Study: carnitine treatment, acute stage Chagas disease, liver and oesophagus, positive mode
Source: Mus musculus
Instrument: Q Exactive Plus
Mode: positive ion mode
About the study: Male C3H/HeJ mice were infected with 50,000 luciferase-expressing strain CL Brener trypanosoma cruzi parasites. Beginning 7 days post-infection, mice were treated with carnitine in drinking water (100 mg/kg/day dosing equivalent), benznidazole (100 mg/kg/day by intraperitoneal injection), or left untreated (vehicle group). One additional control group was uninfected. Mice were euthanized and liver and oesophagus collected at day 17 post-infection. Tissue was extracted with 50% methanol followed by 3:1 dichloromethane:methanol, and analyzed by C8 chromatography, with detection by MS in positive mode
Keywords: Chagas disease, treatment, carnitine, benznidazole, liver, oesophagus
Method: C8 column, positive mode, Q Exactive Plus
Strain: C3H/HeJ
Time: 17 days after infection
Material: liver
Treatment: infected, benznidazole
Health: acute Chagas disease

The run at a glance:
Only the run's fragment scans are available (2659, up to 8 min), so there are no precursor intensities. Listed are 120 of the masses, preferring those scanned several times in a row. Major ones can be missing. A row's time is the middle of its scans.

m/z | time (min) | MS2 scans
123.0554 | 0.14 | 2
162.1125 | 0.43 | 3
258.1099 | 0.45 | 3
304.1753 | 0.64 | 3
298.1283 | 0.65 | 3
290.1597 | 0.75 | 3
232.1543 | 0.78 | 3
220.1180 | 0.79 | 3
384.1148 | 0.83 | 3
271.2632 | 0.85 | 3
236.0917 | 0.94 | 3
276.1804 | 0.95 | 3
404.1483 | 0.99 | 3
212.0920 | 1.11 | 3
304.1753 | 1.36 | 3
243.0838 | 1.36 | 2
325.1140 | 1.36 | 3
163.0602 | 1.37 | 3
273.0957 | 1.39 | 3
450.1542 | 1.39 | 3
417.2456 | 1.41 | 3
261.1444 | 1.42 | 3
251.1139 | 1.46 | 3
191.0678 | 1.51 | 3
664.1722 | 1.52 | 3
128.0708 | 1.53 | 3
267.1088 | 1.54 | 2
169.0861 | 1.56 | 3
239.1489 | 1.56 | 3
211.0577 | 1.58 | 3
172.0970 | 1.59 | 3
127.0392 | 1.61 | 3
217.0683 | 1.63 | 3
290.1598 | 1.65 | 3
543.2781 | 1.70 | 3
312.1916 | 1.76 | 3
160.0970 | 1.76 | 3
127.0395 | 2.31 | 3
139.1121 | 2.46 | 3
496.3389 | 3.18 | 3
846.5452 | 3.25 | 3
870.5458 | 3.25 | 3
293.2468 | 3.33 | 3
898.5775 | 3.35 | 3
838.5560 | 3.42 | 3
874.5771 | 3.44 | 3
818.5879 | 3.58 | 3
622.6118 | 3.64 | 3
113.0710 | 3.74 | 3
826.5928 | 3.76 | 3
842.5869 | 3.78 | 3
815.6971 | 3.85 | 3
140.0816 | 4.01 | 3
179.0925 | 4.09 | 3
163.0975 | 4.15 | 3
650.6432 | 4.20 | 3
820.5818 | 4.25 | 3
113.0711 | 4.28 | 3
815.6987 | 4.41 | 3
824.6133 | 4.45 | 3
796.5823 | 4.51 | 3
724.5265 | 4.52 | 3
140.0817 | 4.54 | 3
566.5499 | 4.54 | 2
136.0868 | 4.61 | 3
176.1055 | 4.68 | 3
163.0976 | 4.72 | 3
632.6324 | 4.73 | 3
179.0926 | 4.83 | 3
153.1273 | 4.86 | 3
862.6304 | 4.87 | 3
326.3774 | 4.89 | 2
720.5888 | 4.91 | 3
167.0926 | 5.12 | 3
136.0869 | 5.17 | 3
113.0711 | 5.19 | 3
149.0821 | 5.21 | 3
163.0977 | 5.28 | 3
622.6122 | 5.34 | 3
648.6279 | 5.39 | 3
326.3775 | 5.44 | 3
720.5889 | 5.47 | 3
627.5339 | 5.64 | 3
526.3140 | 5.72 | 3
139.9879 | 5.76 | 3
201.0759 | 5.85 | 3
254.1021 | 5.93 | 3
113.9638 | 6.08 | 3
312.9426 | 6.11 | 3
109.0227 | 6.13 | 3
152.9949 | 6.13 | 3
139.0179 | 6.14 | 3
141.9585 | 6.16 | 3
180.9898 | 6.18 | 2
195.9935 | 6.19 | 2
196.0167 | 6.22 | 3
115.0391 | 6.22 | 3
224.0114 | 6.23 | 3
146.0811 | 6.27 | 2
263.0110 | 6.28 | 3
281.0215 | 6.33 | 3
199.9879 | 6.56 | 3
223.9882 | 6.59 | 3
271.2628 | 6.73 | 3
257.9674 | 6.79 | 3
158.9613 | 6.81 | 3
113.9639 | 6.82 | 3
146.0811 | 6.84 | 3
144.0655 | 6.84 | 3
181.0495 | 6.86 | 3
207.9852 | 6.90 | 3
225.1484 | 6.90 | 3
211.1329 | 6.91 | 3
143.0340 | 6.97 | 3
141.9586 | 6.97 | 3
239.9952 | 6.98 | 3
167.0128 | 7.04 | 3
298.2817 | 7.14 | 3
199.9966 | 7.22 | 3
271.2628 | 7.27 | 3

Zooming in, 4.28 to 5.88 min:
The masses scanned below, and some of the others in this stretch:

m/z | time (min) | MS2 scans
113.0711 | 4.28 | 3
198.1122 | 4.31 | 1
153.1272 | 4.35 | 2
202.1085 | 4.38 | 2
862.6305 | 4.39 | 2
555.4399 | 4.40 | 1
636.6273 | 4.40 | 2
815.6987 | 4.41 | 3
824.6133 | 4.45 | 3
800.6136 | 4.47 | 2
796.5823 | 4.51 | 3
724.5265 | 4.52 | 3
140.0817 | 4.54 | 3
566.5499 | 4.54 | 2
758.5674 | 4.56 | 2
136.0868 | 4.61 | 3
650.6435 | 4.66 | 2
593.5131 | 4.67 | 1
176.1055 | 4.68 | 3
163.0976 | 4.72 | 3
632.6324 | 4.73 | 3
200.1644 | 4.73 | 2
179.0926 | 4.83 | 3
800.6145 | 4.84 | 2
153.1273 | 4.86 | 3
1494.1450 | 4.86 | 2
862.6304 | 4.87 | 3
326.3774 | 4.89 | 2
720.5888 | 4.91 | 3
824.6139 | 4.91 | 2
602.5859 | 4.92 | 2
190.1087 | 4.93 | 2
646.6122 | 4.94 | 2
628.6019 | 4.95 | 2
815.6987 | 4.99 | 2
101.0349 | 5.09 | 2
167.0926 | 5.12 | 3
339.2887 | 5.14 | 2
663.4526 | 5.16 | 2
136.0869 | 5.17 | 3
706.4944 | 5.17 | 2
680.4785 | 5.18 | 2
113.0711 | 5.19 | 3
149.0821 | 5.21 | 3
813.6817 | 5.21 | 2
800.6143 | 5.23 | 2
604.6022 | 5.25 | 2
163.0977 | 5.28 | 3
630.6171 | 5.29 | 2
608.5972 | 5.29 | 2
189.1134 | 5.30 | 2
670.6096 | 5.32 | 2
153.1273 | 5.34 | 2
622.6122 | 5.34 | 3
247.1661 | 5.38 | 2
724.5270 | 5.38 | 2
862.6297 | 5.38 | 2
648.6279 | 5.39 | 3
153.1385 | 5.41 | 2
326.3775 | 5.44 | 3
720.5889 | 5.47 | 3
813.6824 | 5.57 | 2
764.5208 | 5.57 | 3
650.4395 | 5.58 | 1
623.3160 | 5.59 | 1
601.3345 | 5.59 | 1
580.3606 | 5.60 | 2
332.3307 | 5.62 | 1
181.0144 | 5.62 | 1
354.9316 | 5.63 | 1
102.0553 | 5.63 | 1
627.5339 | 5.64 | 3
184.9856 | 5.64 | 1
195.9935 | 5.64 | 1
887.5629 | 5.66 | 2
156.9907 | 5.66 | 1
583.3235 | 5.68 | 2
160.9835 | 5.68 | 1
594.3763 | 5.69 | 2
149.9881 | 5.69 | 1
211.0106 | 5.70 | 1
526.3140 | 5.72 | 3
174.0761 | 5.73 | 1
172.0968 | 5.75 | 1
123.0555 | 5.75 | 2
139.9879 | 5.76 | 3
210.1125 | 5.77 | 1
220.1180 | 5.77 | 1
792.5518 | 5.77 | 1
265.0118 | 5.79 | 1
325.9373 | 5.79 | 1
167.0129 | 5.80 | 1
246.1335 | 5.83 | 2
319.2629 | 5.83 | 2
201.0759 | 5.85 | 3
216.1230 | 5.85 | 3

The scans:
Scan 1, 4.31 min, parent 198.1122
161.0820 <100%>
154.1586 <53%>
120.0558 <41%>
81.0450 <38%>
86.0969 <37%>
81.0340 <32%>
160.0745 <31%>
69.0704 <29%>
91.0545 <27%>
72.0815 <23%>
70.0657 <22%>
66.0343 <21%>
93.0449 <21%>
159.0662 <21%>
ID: The ion is C10H16NO3+. Another ion of the same compound would help confirm this.

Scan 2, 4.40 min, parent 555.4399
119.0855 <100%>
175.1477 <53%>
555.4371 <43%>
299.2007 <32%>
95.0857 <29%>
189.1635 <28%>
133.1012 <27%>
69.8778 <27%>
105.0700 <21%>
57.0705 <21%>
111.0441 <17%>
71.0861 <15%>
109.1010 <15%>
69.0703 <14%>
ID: Best ion formula, uncertain: C36H59O4+.
Annotated peaks:
  555.4371: C36H59O4+ precursor
  299.2007: C20H27O2+
  189.1635: C14H21+
  175.1477: C13H19+
  133.1012: C10H13+
  119.0855: C9H11+
  111.0441: C6H7O2+
  109.1010: C8H13+
  105.0700: C8H9+
  95.0857: C7H11+
  71.0861: C5H11+
  69.0703: C5H9+
  57.0705: C4H9+

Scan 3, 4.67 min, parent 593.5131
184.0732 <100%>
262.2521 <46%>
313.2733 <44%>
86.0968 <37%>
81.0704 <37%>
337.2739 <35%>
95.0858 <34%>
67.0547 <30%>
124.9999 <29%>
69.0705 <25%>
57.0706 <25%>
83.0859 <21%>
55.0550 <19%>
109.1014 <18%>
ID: By mass alone: 109.1014 C8H13+, 95.0858 C7H11+, 86.0968 C5H12N+, 83.0859 C6H11+, 81.0704 C6H9+, 69.0705 C5H9+, 67.0547 C5H7+, 57.0706 C4H9+, 55.0550 C4H7+. No formula scored well. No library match.

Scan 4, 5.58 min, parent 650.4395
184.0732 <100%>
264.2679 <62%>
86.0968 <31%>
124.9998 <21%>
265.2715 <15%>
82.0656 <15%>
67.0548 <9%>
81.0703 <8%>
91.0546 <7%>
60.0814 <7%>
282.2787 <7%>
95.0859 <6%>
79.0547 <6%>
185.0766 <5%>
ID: A weak lead: PC 25:1;O, C33H65NO9P, [M]+.
Annotated peaks:
  282.2787: C18H36NO+
  264.2679: C18H34N+
  184.0732: C5H15NO4P+
  124.9998: C2H6O4P+
  95.0859: C7H11+
  91.0546: C7H7+
  86.0968: C5H12N+
  82.0656: C5H8N+
  81.0703: C6H9+
  79.0547: C6H7+
  67.0548: C5H7+
  60.0814: C3H10N+

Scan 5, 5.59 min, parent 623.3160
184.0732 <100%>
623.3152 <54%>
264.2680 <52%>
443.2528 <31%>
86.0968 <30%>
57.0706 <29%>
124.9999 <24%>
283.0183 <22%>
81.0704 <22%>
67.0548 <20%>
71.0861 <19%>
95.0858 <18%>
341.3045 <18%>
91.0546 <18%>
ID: Neutral losses: C6H12O6 to 443.2528. By mass alone: 95.0858 C7H11+, 91.0546 C7H7+, 86.0968 C5H12N+, 81.0704 C6H9+, 71.0861 C5H11+, 67.0548 C5H7+, 57.0706 C4H9+. No formula scored well. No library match.

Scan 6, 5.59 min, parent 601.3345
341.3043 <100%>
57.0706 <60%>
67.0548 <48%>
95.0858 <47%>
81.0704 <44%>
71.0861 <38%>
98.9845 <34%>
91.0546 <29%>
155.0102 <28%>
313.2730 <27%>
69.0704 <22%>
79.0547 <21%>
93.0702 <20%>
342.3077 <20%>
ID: A weak lead: LPI 18:0, C27H53O12P, [M+H]+.
Annotated peaks:
  341.3043: C21H41O3+
  313.2730: C19H37O3+
  155.0102: C3H8O5P+
  98.9845: H4O4P+
  95.0858: C7H11+
  93.0702: C7H9+
  91.0546: C7H7+
  81.0704: C6H9+
  79.0547: C6H7+
  71.0861: C5H11+
  69.0704: C5H9+
  67.0548: C5H7+
  57.0706: C4H9+

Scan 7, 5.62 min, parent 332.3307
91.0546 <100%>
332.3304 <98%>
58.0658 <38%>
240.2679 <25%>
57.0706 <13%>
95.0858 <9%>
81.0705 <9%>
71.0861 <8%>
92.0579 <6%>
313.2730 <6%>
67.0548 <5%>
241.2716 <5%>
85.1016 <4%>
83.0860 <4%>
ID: [M]+ of C23H42N; probably Benzyl-dimethyl-tetradecylammonium, CCCCCCCCCCCCCC[N+](C)(C)Cc1ccccc1 or a near isomer. Class: Benzene and substituted derivatives.
Annotated peaks:
  332.3304: C23H42N+ precursor
  240.2679: C16H34N+ (C7H8 lost)
  95.0858: C7H11+
  91.0546: C7H7+
  85.1016: C6H13+
  83.0860: C6H11+
  81.0705: C6H9+
  71.0861: C5H11+
  67.0548: C5H7+
  58.0658: C3H8N+
  57.0706: C4H9+

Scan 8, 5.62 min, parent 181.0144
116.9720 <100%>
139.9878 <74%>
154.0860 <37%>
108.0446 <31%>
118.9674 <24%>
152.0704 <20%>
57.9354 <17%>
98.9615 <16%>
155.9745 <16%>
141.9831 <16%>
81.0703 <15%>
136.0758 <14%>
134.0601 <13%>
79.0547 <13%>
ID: Likely inorganic or metal-containing ion. This scan alone may not settle the call.

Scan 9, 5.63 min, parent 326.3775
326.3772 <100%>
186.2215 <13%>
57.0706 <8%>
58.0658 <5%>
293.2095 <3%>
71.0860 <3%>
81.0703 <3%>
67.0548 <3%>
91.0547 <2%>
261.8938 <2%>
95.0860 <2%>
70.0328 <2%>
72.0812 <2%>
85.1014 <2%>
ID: [M]+ of C22H48N; probably Didecyl-dimethylammonium, CCCCCCCCCC[N+](C)(C)CCCCCCCCCC or a near isomer. Class: Organonitrogen compounds.
Annotated peaks:
  326.3772: C22H48N+ precursor
  186.2215: C12H28N+
  85.1014: C6H13+
  72.0812: C4H10N+
  71.0860: C5H11+
  58.0658: C3H8N+
  57.0706: C4H9+

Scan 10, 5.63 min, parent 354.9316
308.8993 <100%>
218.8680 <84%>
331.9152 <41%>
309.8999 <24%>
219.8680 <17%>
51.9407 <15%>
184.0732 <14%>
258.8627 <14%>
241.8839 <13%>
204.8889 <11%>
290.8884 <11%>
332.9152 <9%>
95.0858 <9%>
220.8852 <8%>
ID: Likely inorganic or metal-containing ion.

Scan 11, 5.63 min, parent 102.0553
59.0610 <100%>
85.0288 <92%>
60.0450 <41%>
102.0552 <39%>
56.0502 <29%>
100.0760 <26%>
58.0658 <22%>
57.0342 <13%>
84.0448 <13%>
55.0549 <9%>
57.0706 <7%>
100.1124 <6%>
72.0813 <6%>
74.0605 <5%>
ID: Likely formula C4H7NO2 ([M+H]+, ion C4H8NO2+).
Ranked candidates for C4H7NO2 [M+H]+:
  19% Acetoacetamide, CC(=O)CC(N)=O
  81% none of these
Annotated peaks:
  102.0552: C4H8NO2+ precursor
  85.0288: C4H5O2+ (NH3 lost)
  84.0448: C4H6NO+ (H2O lost)
  74.0605: C3H8NO+ (CO lost)
  60.0450: C2H6NO+ (C2H2O lost)
  58.0658: C3H8N+ (CO2 lost)
  57.0342: C3H5O+ (CH3NO lost)
  56.0502: C3H6N+ (CH2O2 lost)

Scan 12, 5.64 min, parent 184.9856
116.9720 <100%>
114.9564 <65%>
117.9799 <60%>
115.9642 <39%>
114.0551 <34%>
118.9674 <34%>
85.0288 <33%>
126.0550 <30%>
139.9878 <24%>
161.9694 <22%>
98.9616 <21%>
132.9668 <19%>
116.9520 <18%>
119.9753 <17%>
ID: Likely inorganic or metal-containing ion.

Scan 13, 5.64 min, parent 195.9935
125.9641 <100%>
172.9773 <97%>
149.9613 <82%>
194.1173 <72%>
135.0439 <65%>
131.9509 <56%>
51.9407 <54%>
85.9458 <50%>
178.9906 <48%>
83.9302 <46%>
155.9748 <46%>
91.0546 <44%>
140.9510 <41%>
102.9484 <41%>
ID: Likely inorganic or metal-containing ion.

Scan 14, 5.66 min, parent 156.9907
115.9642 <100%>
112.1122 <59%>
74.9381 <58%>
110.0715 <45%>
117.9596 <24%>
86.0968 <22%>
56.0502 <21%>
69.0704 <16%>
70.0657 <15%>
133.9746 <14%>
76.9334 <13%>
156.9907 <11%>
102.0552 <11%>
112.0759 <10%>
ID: Likely inorganic or metal-containing ion. This scan alone may not settle the call.

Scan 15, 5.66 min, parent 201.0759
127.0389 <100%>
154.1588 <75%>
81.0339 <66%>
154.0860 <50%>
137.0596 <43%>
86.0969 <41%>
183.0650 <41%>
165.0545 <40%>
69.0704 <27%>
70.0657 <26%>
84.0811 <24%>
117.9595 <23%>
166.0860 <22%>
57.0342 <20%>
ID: Neutral losses: H2O to 183.0650, 2 H2O to 165.0545, CH2O2 + H2O to 137.0596. By mass alone: 81.0339 C5H5O+, 70.0657 C4H8N+, 69.0704 C5H9+, 57.0342 C3H5O+. No formula scored well. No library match.

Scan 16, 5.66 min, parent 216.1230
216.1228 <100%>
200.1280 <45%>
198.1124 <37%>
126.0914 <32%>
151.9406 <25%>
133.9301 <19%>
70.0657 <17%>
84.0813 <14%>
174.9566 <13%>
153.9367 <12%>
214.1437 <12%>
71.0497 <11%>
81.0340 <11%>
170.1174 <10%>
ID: The ion is C10H18NO4+.
Annotated peaks:
  216.1228: C10H18NO4+ precursor
  198.1124: C10H16NO3+ (H2O lost)
  170.1174: C9H16NO2+ (CH2O2 lost)
  126.0914: C7H12NO+ (C3H6O3 lost)
  84.0813: C5H10N+
  81.0340: C5H5O+
  71.0497: C4H7O+
  70.0657: C4H8N+

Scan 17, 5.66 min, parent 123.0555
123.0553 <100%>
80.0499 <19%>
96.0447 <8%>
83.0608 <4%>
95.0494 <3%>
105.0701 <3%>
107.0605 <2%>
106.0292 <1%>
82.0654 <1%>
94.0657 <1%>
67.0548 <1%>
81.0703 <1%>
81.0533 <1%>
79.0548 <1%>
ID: [M+H]+ of C6H6N2O; a weak lead is Nicotinamide, NC(=O)c1cccnc1 or something close to it. Class: Pyridines and derivatives.
Ranked candidates for C6H6N2O [M+H]+:
  41% Nicotinamide, NC(=O)c1cccnc1
  59% none of these
Annotated peaks:
  123.0553: C6H7N2O+ precursor
  106.0292: C6H4NO+ (NH3 lost)
  96.0447: C5H6NO+ (HCN lost)
  80.0499: C5H6N+ (HNCO lost)
  67.0548: C5H7+ (CN2O lost)

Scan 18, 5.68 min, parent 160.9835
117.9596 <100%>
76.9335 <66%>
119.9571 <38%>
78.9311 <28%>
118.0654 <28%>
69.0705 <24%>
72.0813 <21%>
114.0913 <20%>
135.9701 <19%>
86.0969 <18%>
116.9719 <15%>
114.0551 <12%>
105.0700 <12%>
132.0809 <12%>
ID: No formula scored well. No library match.

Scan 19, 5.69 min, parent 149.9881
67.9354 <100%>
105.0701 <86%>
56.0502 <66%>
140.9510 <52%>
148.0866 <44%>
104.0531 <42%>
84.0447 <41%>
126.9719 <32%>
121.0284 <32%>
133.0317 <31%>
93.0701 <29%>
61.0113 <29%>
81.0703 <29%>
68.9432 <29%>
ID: No formula scored well. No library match.

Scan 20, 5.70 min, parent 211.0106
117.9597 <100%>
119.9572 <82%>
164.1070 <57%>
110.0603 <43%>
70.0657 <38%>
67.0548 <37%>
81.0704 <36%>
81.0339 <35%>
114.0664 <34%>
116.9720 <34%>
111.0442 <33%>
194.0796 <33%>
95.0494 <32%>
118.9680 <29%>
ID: No formula scored well. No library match.

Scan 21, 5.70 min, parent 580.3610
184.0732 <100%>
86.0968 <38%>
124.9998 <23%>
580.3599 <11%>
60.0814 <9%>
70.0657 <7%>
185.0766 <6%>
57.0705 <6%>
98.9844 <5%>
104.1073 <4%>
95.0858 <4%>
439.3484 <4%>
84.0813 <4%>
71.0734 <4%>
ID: Likely formula C28H54NO9P ([M+H]+, ion C28H55NO9P+). Class: Glycerophospholipids.
Annotated peaks:
  580.3599: C28H55NO9P+ precursor
  184.0732: C5H15NO4P+
  124.9998: C2H6O4P+
  104.1073: C5H14NO+
  98.9844: H4O4P+
  95.0858: C7H11+
  86.0968: C5H12N+
  84.0813: C5H10N+
  70.0657: C4H8N+
  60.0814: C3H10N+
  57.0705: C4H9+

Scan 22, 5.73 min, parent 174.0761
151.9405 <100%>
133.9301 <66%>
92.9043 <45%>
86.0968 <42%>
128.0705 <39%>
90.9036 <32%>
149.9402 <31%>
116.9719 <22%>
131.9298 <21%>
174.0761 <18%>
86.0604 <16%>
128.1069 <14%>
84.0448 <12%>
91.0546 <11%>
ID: Best ion formula, uncertain: C7H12NO4+. This spectrum alone may not be enough to confirm it. Some main peaks are unassigned, so the spectrum may be mixed.

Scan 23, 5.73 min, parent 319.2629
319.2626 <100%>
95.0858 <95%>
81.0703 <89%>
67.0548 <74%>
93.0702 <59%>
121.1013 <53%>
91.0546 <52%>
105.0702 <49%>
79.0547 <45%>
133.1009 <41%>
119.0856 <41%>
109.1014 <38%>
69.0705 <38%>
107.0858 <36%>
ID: By mass alone: 133.1009 C10H13+, 121.1013 C9H13+, 119.0856 C9H11+, 109.1014 C8H13+, 107.0858 C8H11+, 105.0702 C8H9+, 95.0858 C7H11+, 93.0702 C7H9+, 91.0546 C7H7+, 81.0703 C6H9+, 79.0547 C6H7+, 69.0705 C5H9+, 67.0548 C5H7+. No formula scored well. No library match.

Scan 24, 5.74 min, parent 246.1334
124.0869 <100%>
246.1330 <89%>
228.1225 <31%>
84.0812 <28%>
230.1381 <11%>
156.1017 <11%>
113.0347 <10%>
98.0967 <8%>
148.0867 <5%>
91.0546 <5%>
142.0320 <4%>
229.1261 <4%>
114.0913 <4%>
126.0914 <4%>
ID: The ion is C11H20NO5+. Another ion of the same compound would help confirm this.

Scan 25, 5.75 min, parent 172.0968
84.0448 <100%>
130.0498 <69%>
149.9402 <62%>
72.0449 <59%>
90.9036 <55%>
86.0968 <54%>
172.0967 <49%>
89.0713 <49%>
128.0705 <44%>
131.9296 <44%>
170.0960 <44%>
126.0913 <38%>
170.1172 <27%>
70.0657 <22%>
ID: Likely formula C8H13NO3 ([M+H]+, ion C8H14NO3+).
Annotated peaks:
  172.0967: C8H14NO3+ precursor
  130.0498: C5H8NO3+ (C3H6 lost)
  128.0705: C6H10NO2+ (C2H4O lost)
  126.0913: C7H12NO+ (CH2O2 lost)
  86.0968: C5H12N+ (C3H2O3 lost)
  84.0448: C4H6NO+ (C4H8O2 lost)
  72.0449: C3H6NO+
  70.0657: C4H8N+

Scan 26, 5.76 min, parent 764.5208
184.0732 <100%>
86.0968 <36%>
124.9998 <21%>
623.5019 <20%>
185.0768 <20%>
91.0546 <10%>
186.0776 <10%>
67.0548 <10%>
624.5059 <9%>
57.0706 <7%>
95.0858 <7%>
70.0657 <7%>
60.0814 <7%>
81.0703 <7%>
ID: Best ion formula, uncertain: C43H75NO8P+. Class: Glycerophospholipids.
Annotated peaks:
  184.0732: C5H15NO4P+
  124.9998: C2H6O4P+
  95.0858: C7H11+
  91.0546: C7H7+
  86.0968: C5H12N+
  81.0703: C6H9+
  70.0657: C4H8N+
  67.0548: C5H7+
  60.0814: C3H10N+
  57.0706: C4H9+

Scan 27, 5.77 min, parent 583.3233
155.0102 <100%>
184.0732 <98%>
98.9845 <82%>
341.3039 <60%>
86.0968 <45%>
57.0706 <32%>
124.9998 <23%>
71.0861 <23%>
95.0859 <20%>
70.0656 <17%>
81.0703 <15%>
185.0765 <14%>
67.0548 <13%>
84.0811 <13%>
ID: By mass alone: 95.0859 C7H11+, 86.0968 C5H12N+, 84.0811 C5H10N+, 81.0703 C6H9+, 71.0861 C5H11+, 70.0656 C4H8N+, 67.0548 C5H7+, 57.0706 C4H9+. No formula scored well. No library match.

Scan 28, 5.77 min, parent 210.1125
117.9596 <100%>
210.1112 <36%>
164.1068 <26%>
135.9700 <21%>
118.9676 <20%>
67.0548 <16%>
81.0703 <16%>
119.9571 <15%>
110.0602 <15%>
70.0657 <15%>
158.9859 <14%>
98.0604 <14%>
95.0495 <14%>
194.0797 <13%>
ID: Best ion formula, uncertain: C11H16NO3+.
Annotated peaks:
  210.1112: C11H16NO3+ precursor
  164.1068: C10H14NO+ (CH2O2 lost)
  110.0602: C6H8NO+
  98.0604: C5H8NO+
  95.0495: C6H7O+
  81.0703: C6H9+
  70.0657: C4H8N+
  67.0548: C5H7+

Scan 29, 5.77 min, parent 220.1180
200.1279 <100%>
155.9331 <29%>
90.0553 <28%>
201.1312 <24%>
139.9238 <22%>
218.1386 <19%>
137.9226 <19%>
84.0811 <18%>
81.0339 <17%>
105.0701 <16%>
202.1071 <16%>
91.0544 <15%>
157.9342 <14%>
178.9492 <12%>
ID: Best ion formula, uncertain: C9H18NO5+. This spectrum alone may not be enough to confirm it. Some main peaks are unassigned, so the spectrum may be mixed.

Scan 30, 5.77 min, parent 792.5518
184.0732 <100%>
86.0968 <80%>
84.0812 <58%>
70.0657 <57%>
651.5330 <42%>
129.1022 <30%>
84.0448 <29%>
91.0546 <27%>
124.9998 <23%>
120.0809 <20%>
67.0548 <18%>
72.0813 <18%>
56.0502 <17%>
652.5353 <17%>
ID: The ion is C45H79NO8P+. Class: Glycerophospholipids. This scan alone may not settle the call.
Annotated peaks:
  184.0732: C5H15NO4P+
  124.9998: C2H6O4P+
  120.0809: C8H10N+
  91.0546: C7H7+
  86.0968: C5H12N+
  84.0812: C5H10N+
  84.0448: C4H6NO+
  72.0813: C4H10N+
  70.0657: C4H8N+
  67.0548: C5H7+
  56.0502: C3H6N+

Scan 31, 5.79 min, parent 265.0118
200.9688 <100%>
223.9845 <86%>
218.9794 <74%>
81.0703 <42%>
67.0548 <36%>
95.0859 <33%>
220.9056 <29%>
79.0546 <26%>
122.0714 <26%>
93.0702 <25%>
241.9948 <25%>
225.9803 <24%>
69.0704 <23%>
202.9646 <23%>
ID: By mass alone: 81.0703 C6H9+, 79.0546 C6H7+, 69.0704 C5H9+, 67.0548 C5H7+. No formula scored well. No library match.

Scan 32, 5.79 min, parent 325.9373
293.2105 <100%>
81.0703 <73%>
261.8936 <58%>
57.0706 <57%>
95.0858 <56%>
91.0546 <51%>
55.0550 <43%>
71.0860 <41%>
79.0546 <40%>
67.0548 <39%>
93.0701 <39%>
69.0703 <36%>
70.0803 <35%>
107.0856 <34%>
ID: Likely inorganic or metal-containing ion. This scan alone may not settle the call.

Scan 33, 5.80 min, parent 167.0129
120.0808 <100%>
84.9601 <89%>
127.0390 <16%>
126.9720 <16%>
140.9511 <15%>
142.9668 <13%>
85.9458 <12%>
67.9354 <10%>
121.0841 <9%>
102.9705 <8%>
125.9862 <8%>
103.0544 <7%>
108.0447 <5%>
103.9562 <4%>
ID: Likely inorganic or metal-containing ion. This scan alone may not settle the call.

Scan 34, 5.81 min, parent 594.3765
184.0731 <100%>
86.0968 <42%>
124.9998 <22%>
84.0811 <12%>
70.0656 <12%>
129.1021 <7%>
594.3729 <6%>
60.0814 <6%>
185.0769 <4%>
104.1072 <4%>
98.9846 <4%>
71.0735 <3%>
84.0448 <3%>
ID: Probably PC 21:1;O, C29H57NO9P, as [M]+.
Annotated peaks:
  594.3729: C29H57NO9P+ precursor
  184.0731: C5H15NO4P+
  124.9998: C2H6O4P+
  104.1072: C5H14NO+
  86.0968: C5H12N+
  84.0811: C5H10N+
  70.0656: C4H8N+
  60.0814: C3H10N+

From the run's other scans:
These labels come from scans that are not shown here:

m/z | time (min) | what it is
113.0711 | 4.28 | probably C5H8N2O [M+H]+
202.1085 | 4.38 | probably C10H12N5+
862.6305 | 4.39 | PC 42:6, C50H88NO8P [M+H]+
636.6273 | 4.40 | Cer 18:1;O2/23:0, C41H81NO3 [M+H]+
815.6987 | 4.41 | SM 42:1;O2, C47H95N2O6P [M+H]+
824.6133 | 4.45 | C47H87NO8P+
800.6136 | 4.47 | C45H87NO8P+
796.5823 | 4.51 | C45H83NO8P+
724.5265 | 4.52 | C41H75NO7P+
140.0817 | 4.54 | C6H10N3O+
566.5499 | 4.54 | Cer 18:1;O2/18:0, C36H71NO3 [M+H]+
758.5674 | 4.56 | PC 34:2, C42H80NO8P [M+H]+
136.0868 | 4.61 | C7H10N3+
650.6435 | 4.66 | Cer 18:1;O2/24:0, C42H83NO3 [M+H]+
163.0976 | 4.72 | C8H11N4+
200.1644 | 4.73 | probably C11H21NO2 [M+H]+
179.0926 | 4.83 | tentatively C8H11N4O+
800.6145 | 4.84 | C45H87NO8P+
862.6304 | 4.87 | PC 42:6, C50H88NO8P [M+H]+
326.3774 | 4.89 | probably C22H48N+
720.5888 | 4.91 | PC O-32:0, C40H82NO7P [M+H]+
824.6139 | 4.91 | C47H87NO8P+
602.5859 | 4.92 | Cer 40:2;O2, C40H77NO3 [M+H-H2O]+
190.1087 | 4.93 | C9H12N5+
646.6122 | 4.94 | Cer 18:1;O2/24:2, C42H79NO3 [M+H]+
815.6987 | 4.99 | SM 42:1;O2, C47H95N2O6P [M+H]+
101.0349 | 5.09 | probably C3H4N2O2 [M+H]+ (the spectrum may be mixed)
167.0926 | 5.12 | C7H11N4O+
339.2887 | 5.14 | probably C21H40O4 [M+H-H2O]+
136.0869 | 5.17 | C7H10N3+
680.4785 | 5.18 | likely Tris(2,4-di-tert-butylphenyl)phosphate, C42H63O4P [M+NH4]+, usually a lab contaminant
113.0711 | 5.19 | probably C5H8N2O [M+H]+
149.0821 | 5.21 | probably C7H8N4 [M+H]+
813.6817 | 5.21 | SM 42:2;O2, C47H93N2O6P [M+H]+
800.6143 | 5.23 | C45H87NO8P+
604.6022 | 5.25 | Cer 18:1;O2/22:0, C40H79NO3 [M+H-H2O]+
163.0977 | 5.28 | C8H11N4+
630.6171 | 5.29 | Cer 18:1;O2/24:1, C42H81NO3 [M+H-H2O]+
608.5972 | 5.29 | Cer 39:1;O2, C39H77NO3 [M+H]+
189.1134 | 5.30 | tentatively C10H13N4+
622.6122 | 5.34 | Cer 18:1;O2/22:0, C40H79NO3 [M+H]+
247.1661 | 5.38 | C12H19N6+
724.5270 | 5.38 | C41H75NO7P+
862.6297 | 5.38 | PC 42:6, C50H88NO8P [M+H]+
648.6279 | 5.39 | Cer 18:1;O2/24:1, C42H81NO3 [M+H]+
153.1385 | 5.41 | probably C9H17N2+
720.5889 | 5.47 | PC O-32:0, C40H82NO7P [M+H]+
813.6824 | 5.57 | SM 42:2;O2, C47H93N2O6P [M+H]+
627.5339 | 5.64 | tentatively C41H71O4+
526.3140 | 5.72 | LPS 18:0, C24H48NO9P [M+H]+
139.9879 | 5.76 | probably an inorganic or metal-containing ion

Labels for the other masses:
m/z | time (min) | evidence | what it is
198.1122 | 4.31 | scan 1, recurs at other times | probably C10H16NO3+ (perhaps background, or a peak's tail)
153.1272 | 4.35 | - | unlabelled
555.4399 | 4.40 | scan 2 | tentatively C36H59O4+
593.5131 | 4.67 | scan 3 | unlabelled
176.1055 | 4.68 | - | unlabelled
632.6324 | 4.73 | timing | probably [M+H-H2O]+ of the molecule that gives 650.6435 (Cer 18:1;O2/24:0)
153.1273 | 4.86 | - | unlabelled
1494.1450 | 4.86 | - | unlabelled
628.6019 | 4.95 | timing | probably [M+H-H2O]+ of the molecule that gives 646.6122 (Cer 18:1;O2/24:2)
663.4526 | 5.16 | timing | probably [M+H]+ of the molecule that gives 680.4785 (likely Tris(2,4-di-tert-butylphenyl)phosphate), usually a lab contaminant
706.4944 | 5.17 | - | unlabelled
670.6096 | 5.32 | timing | probably [M+Na]+ of the molecule that gives 648.6279 (Cer 18:1;O2/24:1)
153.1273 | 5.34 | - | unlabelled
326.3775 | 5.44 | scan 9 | likely Didecyl-dimethylammonium or an isomer, C22H48N [M]+, usually a lab contaminant
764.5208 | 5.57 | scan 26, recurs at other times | tentatively C43H75NO8P+ (perhaps background, or a peak's tail)
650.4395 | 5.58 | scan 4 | tentatively PC 25:1;O, C33H65NO9P [M]+
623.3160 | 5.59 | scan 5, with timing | probably [M+Na]+ of the molecule that gives 601.3345 (tentatively LPI 18:0)
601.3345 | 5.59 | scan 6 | tentatively LPI 18:0, C27H53O12P [M+H]+
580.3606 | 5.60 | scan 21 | probably C28H54NO9P [M+H]+
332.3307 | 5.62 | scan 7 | likely Benzyl-dimethyl-tetradecylammonium or an isomer, C23H42N [M]+, usually a lab contaminant
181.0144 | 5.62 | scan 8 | probably an inorganic or metal-containing ion
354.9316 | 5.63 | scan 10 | probably an inorganic or metal-containing ion
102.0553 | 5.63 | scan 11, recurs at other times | probably C4H7NO2 [M+H]+ (perhaps background, or a peak's tail)
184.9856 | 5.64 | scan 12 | probably an inorganic or metal-containing ion
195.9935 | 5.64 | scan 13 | probably an inorganic or metal-containing ion
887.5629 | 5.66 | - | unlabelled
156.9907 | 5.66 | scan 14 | probably an inorganic or metal-containing ion
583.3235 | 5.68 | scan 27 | unlabelled
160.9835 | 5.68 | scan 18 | unlabelled
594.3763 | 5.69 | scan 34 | likely PC 21:1;O, C29H57NO9P [M]+
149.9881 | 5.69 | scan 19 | unlabelled
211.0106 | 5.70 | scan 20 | unlabelled
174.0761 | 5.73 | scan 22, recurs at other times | tentatively C7H12NO4+ (the spectrum may be mixed) (perhaps background, or a peak's tail)
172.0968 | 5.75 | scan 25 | probably C8H13NO3 [M+H]+
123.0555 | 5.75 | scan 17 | tentatively Nicotinamide or an isomer, C6H6N2O [M+H]+
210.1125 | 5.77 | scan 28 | tentatively C11H16NO3+
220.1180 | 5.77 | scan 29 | tentatively C9H18NO5+ (the spectrum may be mixed)
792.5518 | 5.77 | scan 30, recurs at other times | probably C45H79NO8P+ (perhaps background, or a peak's tail)
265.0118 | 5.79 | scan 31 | unlabelled
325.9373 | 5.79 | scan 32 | probably an inorganic or metal-containing ion
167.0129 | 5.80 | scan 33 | probably an inorganic or metal-containing ion
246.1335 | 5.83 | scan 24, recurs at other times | probably C11H20NO5+ (perhaps background, or a peak's tail)
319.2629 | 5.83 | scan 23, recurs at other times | unlabelled (perhaps background, or a peak's tail)
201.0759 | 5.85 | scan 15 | unlabelled
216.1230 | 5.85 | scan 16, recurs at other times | C10H18NO4+ (perhaps background, or a peak's tail)

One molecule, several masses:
- At 4.66 min, 2 masses probably come from one molecule, Cer 18:1;O2/24:0 (C42H83NO3): 650.6435 [M+H]+ and 632.6324 [M+H-H2O]+.
- At 4.94 min, 2 masses probably come from one molecule, Cer 18:1;O2/24:2 (C42H79NO3): 646.6122 [M+H]+ and 628.6019 [M+H-H2O]+.
- At 5.18 min, 2 masses probably come from one molecule, likely Tris(2,4-di-tert-butylphenyl)phosphate (C42H63O4P), usually a lab contaminant: 680.4785 [M+NH4]+ and 663.4526 [M+H]+.
- At 5.39 min, 2 masses probably come from one molecule, Cer 18:1;O2/24:1 (C42H81NO3): 648.6279 [M+H]+ and 670.6096 [M+Na]+.
- At 5.59 min, 2 masses probably come from one molecule, tentatively LPI 18:0 (C27H53O12P): 601.3345 [M+H]+ and 623.3160 [M+Na]+.